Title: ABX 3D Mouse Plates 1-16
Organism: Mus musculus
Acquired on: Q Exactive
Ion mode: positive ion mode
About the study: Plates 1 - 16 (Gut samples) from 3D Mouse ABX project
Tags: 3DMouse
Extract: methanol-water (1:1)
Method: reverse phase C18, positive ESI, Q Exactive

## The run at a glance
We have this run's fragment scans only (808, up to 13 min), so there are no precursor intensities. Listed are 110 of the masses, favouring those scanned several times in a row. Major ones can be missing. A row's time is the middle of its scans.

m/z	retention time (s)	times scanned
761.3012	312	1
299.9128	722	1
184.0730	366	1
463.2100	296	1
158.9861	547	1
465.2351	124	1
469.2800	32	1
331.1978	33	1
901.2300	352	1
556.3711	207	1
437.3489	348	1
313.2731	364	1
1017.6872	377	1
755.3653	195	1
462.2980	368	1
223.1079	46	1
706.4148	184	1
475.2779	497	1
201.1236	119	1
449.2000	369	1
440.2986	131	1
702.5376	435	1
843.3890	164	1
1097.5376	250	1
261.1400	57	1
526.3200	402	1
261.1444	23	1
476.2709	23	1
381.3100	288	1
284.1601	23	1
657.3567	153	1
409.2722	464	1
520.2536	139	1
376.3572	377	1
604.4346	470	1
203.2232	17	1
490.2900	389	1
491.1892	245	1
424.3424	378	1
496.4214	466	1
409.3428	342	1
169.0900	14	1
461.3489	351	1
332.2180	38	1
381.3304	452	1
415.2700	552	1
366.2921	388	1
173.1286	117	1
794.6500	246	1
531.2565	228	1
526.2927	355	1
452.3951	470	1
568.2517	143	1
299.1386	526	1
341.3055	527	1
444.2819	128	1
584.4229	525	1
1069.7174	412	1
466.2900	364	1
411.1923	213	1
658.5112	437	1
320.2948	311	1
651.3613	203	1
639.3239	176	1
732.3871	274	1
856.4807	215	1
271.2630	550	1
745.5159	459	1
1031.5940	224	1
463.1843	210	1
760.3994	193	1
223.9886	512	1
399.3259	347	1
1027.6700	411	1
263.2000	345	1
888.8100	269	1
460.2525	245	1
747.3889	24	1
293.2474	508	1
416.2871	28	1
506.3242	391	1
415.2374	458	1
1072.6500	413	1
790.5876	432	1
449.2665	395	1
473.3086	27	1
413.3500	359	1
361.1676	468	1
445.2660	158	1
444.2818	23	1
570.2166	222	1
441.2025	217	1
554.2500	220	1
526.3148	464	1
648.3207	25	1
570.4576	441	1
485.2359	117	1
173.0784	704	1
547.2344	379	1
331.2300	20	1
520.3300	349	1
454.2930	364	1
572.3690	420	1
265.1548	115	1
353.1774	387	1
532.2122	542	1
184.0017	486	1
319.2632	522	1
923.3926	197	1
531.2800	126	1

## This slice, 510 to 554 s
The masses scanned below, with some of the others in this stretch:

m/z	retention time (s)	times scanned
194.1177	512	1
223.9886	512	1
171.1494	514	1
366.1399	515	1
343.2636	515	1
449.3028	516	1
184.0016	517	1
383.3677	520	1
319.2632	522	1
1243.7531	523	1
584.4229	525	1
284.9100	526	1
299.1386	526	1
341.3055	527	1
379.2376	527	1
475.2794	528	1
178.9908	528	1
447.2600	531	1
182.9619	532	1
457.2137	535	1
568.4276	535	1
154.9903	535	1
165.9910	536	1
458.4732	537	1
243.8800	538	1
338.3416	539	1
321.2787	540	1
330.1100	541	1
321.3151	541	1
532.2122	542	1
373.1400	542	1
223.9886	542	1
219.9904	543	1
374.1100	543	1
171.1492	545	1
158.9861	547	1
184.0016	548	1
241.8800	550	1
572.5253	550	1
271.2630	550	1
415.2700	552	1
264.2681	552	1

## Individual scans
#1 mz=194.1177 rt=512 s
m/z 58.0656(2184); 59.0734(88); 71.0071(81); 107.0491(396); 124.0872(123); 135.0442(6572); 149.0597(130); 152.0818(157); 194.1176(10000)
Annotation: Tentatively (4-carboxyphenyl)methyl-trimethylazanium, C[N+](C)(C)Cc1ccc(C(=O)O)cc1 (C11H16NO2, [M]+). (p = 0.58).
Ranked candidates for C11H16NO2 [M]+: (4-carboxyphenyl)methyl-trimethylazanium, C[N+](C)(C)Cc1ccc(C(=O)O)cc1: 58% | (3-carboxyphenyl)methyl-trimethylazanium, C[N+](C)(C)Cc1cccc(C(=O)O)c1: 6% | not listed: 36%
Assigned peaks: m/z 58.0656 C3H8N+ | m/z 107.0491 C7H7O+ | m/z 135.0442 C8H7O2+ | m/z 194.1176 C11H16NO2+ precursor

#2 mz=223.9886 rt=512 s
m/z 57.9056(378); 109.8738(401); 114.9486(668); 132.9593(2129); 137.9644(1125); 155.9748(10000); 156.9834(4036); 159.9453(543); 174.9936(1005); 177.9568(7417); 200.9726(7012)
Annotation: Likely inorganic or metal-containing ion. (p = 0.80)

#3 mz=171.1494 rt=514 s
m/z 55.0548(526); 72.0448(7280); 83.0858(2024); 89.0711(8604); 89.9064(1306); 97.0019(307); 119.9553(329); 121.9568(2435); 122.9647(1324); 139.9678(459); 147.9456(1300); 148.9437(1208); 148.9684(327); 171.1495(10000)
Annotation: Ion C9H19N2O+, likely [M+H]+ of C9H18N2O; structure open. (p = 0.85).
Ranked candidates for C9H18N2O [M+H]+: 3-Cyclohexyl-1,1-dimethylurea, CN(C)C(=O)NC1CCCCC1: 24% | not listed: 76%
Assigned peaks: m/z 55.0548 C4H7+ | m/z 72.0448 C3H6NO+ | m/z 83.0858 C6H11+ | m/z 89.0711 C3H9N2O+ | m/z 171.1495 C9H19N2O+ precursor

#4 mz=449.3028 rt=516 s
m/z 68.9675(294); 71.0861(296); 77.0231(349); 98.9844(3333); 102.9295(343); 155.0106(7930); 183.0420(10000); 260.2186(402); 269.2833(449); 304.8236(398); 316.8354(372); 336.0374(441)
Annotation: Best ion formula, uncertain: C23H46O6P+. This scan alone may not settle the call. (p = 0.72).
Assigned peaks: m/z 98.9844 H4O4P+ | m/z 155.0106 C3H8O5P+ | m/z 183.0420 C5H12O5P+ | m/z 269.2833 C18H37O+

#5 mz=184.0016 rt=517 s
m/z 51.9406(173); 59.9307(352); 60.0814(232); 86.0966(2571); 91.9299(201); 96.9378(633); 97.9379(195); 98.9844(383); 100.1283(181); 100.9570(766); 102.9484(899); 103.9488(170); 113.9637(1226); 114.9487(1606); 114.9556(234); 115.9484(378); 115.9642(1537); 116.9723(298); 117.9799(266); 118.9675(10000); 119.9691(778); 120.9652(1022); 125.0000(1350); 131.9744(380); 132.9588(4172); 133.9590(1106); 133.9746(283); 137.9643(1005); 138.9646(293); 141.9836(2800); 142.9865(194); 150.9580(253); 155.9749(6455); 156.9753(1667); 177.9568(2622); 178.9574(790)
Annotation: Likely inorganic or metal-containing ion. (p = 0.80)

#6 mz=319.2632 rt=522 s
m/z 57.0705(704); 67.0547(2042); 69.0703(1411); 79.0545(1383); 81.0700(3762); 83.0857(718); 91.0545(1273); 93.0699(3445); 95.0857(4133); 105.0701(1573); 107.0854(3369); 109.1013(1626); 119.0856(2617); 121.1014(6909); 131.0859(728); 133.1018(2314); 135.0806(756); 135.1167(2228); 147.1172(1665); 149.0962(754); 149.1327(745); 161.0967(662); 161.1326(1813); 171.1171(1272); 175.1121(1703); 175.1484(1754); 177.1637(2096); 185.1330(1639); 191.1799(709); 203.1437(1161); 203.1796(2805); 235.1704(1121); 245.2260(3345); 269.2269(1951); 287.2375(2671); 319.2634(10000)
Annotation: Tentatively the lipid FA 20:3;O methyl ester (C21H36O3, [M+H-H2O]+). (p = 0.74).
Assigned peaks: m/z 57.0705 C4H9+ | m/z 67.0547 C5H7+ | m/z 69.0703 C5H9+ | m/z 79.0545 C6H7+ | m/z 81.0700 C6H9+ | m/z 83.0857 C6H11+ | m/z 91.0545 C7H7+ | m/z 93.0699 C7H9+ | m/z 95.0857 C7H11+ | m/z 105.0701 C8H9+ | m/z 107.0854 C8H11+ | m/z 109.1013 C8H13+ | m/z 119.0856 C9H11+ | m/z 121.1014 C9H13+ | m/z 131.0859 C10H11+ | m/z 133.1018 C10H13+ | m/z 135.0806 C9H11O+ | m/z 135.1167 C10H15+ | m/z 147.1172 C11H15+ | m/z 149.0962 C10H13O+ | m/z 149.1327 C11H17+ | m/z 161.0967 C11H13O+ | m/z 161.1326 C12H17+ | m/z 171.1171 C13H15+ | m/z 175.1121 C12H15O+ | m/z 175.1484 C13H19+ | m/z 177.1637 C13H21+ | m/z 191.1799 C14H23+ | m/z 203.1437 C14H19O+ | m/z 203.1796 C15H23+ | m/z 235.1704 C15H23O2+ | m/z 245.2260 C18H29+ | m/z 269.2269 C20H29+ | m/z 287.2375 C20H31O+ | m/z 319.2634 C21H35O2+ precursor

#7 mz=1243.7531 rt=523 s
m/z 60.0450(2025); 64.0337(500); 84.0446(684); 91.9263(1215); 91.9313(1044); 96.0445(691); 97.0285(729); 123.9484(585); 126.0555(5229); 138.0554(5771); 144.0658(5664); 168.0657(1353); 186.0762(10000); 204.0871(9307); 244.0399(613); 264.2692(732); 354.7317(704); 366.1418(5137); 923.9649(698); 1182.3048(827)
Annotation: Tentatively iGb4Cer t18:0/16:1, CCCCCCC=CCCCCCCCC(=O)NC(COC1OC(CO)C(OC2OC(CO)C(O)C(OC3OC(CO)C(O)C(OC4OC(CO)C(O)C(O)C4NC(C)=O)C3O)C2O)C(O)C1O)C(O)C(O)CCCCCCCCCCCCCC or a related isomer (C60H110N2O24, [M+H]+). (p = 0.52).
Assigned peaks: m/z 60.0450 C2H6NO+ | m/z 84.0446 C4H6NO+ | m/z 96.0445 C5H6NO+ | m/z 97.0285 C5H5O2+ | m/z 126.0555 C6H8NO2+ | m/z 138.0554 C7H8NO2+ | m/z 144.0658 C6H10NO3+ | m/z 168.0657 C8H10NO3+ | m/z 186.0762 C8H12NO4+ | m/z 204.0871 C8H14NO5+ | m/z 264.2692 C18H34N+

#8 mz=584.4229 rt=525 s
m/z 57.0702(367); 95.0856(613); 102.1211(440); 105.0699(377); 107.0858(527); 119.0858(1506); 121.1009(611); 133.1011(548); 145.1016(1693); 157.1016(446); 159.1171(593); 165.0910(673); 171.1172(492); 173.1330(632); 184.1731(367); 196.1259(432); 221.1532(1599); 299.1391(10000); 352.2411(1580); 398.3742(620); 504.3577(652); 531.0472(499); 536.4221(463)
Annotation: By mass alone: 173.1330 C13H17+, 159.1171 C12H15+, 145.1016 C11H13+, 133.1011 C10H13+, 121.1009 C9H13+, 119.0858 C9H11+, 107.0858 C8H11+, 95.0856 C7H11+.

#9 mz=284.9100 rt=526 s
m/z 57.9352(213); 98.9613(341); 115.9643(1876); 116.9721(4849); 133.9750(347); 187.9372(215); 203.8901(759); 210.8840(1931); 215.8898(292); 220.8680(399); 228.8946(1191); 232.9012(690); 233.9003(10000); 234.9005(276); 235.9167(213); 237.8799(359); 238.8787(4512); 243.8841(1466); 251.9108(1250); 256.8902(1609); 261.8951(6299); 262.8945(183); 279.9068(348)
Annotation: Likely inorganic or metal-containing ion. (p = 0.80)

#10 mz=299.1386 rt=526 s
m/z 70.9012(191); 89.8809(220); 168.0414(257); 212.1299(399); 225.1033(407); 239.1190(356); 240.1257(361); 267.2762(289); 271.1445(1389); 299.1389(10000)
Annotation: Ion C17H19N2O3+, likely [M+H]+ of C17H18N2O3; structure open. This scan alone may not settle the call. (p = 0.82).
Assigned peaks: m/z 225.1033 C14H13N2O+ | m/z 239.1190 C15H15N2O+ | m/z 240.1257 C15H16N2O+• | m/z 271.1445 C16H19N2O2+ | m/z 299.1389 C17H19N2O3+ precursor

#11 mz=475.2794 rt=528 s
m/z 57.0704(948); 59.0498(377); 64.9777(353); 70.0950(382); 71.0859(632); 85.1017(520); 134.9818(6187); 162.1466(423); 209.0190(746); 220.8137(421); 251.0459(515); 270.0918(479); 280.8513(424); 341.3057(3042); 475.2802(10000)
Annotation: Tentatively CCCCCCCCCCCCCCCCCC(=O)OCC(O)COP(=O)(O)OC or a related isomer (C22H45O7P, [M+Na]+). (p = 0.57).
Assigned peaks: m/z 57.0704 C4H9+ | m/z 59.0498 C3H7O+ | m/z 71.0859 C5H11+ | m/z 85.1017 C6H13+ | m/z 134.9818 CH5NaO4P+ | m/z 209.0190 C4H11NaO6P+ | m/z 341.3057 C21H41O3+ | m/z 475.2802 C22H45NaO7P+ precursor

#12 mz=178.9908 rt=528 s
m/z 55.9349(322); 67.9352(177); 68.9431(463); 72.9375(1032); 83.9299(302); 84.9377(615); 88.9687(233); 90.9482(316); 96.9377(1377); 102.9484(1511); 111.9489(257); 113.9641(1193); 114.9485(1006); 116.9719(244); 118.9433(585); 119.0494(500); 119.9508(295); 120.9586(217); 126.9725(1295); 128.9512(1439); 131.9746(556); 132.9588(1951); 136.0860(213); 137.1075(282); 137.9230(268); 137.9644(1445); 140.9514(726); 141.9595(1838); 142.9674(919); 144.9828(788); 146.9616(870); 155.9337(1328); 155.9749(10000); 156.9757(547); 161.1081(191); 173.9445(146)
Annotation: Likely inorganic or metal-containing ion. (p = 0.80)

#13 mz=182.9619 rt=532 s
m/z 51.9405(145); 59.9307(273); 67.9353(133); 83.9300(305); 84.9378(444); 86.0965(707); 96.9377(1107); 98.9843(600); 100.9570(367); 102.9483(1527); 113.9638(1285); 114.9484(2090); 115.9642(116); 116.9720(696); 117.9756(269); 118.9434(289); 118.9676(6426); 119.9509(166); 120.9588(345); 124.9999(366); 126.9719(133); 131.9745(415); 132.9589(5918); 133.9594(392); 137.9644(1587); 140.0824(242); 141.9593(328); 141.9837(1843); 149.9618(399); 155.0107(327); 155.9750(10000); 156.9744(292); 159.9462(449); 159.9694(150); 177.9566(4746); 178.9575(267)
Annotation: Likely inorganic or metal-containing ion. (p = 0.80)

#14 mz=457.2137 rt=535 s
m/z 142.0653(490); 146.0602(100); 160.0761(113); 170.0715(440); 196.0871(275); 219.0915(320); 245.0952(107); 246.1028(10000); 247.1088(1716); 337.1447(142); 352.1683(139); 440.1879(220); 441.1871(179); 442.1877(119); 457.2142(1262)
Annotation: Tentatively Sudan Black B, CC1(C)Nc2cccc3c(N=Nc4ccc(N=Nc5ccccc5)c5ccccc45)ccc(c23)N1 (C29H24N6, [M+H]+). (p = 0.68).
Ranked candidates for C29H24N6 [M+H]+: Sudan Black B, CC1(C)Nc2cccc3c(N=Nc4ccc(N=Nc5ccccc5)c5ccccc45)ccc(c23)N1: 68% | CC1(C)Nc2cccc3ccc(N=Nc4ccc(N=Nc5ccccc5)c5ccccc45)c(c23)N1: 8% | not listed: 24%
Assigned peaks: m/z 142.0653 C10H8N+ | m/z 170.0715 C10H8N3+ | m/z 246.1028 C16H12N3+ | m/z 457.2142 C29H25N6+ precursor

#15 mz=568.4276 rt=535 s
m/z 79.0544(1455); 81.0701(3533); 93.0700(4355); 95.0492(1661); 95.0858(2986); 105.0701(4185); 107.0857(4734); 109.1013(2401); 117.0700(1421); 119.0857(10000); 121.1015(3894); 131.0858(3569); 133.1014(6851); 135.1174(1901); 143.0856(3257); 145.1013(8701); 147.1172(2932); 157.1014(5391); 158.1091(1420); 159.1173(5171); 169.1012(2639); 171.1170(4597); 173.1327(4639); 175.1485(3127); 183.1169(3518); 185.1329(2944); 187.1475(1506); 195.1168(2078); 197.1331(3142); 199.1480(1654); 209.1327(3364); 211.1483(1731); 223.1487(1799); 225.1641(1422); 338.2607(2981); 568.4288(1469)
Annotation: Formula candidates: C36H59NO2P+ 0.15. By mass alone: 173.1327 C13H17+, 171.1170 C13H15+, 169.1012 C13H13+, 159.1173 C12H15+, 157.1014 C12H13+, 147.1172 C11H15+, 145.1013 C11H13+, 143.0856 C11H11+, 135.1174 C10H15+, 133.1014 C10H13+, 131.0858 C10H11+, 121.1015 C9H13+, 119.0857 C9H11+, 117.0700 C9H9+, 109.1013 C8H13+, 107.0857 C8H11+, 105.0701 C8H9+, 95.0858 C7H11+, 95.0492 C6H7O+, 93.0700 C7H9+, 81.0701 C6H9+, 79.0544 C6H7+.

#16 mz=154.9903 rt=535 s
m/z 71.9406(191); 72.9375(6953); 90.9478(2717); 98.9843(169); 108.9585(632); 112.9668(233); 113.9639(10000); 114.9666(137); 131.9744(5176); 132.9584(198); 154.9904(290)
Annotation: Likely inorganic or metal-containing ion. (p = 0.80)

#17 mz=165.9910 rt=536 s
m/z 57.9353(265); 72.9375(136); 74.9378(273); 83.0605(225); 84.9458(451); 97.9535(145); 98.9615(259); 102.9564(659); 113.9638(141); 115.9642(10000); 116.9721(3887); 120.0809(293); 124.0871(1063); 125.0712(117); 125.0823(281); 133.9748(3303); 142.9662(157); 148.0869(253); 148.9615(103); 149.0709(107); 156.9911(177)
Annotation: Likely inorganic or metal-containing ion. (p = 0.80)

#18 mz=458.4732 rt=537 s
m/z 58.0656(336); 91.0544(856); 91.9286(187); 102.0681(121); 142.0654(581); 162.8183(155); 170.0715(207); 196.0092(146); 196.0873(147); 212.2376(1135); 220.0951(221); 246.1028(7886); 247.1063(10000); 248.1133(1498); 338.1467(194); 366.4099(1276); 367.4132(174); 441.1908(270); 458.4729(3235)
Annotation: Best ion formula, uncertain: C32H60N+. This scan alone may not settle the call. Some main peaks are unassigned, so the spectrum may be mixed.

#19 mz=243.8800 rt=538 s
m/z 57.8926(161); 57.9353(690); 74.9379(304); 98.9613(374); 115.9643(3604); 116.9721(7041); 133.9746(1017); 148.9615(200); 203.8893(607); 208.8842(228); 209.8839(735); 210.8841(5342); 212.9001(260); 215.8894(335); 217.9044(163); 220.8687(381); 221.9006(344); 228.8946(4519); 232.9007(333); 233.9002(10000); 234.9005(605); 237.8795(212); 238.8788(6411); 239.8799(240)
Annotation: Likely inorganic or metal-containing ion. (p = 0.80)

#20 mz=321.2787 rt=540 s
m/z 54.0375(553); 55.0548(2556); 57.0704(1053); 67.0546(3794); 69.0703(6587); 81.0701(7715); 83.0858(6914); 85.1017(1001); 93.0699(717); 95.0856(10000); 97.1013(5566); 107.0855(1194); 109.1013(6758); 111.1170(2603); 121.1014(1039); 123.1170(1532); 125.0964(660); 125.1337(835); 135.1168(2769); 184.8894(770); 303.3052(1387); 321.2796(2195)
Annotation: Tentatively the lipid FA 20:2;O methyl ester (C21H38O3, [M+H-H2O]+). (p = 0.83).
Assigned peaks: m/z 55.0548 C4H7+ | m/z 57.0704 C4H9+ | m/z 67.0546 C5H7+ | m/z 69.0703 C5H9+ | m/z 81.0701 C6H9+ | m/z 83.0858 C6H11+ | m/z 85.1017 C6H13+ | m/z 93.0699 C7H9+ | m/z 95.0856 C7H11+ | m/z 97.1013 C7H13+ | m/z 107.0855 C8H11+ | m/z 109.1013 C8H13+ | m/z 111.1170 C8H15+ | m/z 121.1014 C9H13+ | m/z 123.1170 C9H15+ | m/z 125.0964 C8H13O+ | m/z 125.1337 C9H17+ | m/z 135.1168 C10H15+ | m/z 321.2796 C21H37O2+ precursor

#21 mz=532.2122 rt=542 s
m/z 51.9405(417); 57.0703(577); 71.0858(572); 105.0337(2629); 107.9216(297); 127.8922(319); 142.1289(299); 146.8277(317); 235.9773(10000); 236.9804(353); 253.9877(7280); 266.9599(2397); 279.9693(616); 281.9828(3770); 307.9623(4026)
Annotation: By mass alone: 71.0858 C5H11+, 57.0703 C4H9+.

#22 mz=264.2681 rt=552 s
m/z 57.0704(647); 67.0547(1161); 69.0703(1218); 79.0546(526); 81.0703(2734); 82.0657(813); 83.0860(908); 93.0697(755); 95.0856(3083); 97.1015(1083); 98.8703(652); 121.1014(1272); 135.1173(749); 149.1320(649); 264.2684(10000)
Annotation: Likely the lipid FA 18:1 amide (C18H35NO, [M+H-H2O]+). (p = 0.75).
Assigned peaks: m/z 57.0704 C4H9+ | m/z 67.0547 C5H7+ | m/z 69.0703 C5H9+ | m/z 79.0546 C6H7+ | m/z 81.0703 C6H9+ | m/z 82.0657 C5H8N+ | m/z 83.0860 C6H11+ | m/z 93.0697 C7H9+ | m/z 95.0856 C7H11+ | m/z 97.1015 C7H13+ | m/z 121.1014 C9H13+ | m/z 135.1173 C10H15+ | m/z 149.1320 C11H17+ | m/z 264.2684 C18H34N+ precursor

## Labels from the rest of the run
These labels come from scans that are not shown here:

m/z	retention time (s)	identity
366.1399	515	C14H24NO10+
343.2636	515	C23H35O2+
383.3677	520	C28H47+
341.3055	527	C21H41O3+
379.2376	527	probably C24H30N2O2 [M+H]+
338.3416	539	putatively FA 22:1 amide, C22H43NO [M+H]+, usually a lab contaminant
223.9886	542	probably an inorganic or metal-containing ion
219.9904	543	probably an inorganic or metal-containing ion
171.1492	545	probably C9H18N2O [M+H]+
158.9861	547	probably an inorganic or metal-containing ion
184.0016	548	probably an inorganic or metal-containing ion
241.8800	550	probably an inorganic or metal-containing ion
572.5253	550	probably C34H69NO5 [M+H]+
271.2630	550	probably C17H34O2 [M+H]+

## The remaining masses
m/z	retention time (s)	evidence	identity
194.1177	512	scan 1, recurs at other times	tentatively (4-carboxyphenyl)methyl-trimethylazanium, C11H16NO2 [M]+, usually a lab contaminant (perhaps background, or a peak's tail)
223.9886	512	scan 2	probably an inorganic or metal-containing ion
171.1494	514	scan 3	probably C9H18N2O [M+H]+
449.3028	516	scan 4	tentatively C23H46O6P+
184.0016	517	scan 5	probably an inorganic or metal-containing ion
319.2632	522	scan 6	tentatively FA 20:3;O methyl ester, C21H36O3 [M+H-H2O]+
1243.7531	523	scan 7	tentatively iGb4Cer t18:0/16:1 or an isomer, C60H110N2O24 [M+H]+
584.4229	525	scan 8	not assigned
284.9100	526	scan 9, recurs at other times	probably an inorganic or metal-containing ion (perhaps background, or a peak's tail)
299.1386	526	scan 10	probably C17H18N2O3 [M+H]+
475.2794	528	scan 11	tentatively CCCCCCCCCCCCCCCCCC(=O)OCC(O)COP(=O)(O)OC or an isomer, C22H45O7P [M+Na]+
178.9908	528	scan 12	probably an inorganic or metal-containing ion
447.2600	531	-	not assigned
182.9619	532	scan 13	probably an inorganic or metal-containing ion
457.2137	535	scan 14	tentatively Sudan Black B, C29H24N6 [M+H]+, usually a lab contaminant
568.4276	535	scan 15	not assigned
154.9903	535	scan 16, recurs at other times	probably an inorganic or metal-containing ion (perhaps background, or a peak's tail)
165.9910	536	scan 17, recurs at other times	probably an inorganic or metal-containing ion (perhaps background, or a peak's tail)
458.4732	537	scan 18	tentatively C32H60N+ (the spectrum may be mixed)
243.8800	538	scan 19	probably an inorganic or metal-containing ion
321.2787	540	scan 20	tentatively FA 20:2;O methyl ester, C21H38O3 [M+H-H2O]+
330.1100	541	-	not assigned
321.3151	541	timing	probably [M+H-NH3]+ of the molecule that gives 338.3416 (putatively FA 22:1 amide), usually a lab contaminant
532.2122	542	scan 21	not assigned
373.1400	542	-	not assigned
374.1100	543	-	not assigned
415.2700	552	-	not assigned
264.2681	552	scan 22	likely FA 18:1 amide, C18H35NO [M+H-H2O]+, usually a lab contaminant

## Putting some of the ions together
- At 539 s, 2 masses probably come from one molecule, putatively FA 22:1 amide (C22H43NO), usually a lab contaminant: 338.3416 [M+H]+ and 321.3151 [M+H-NH3]+.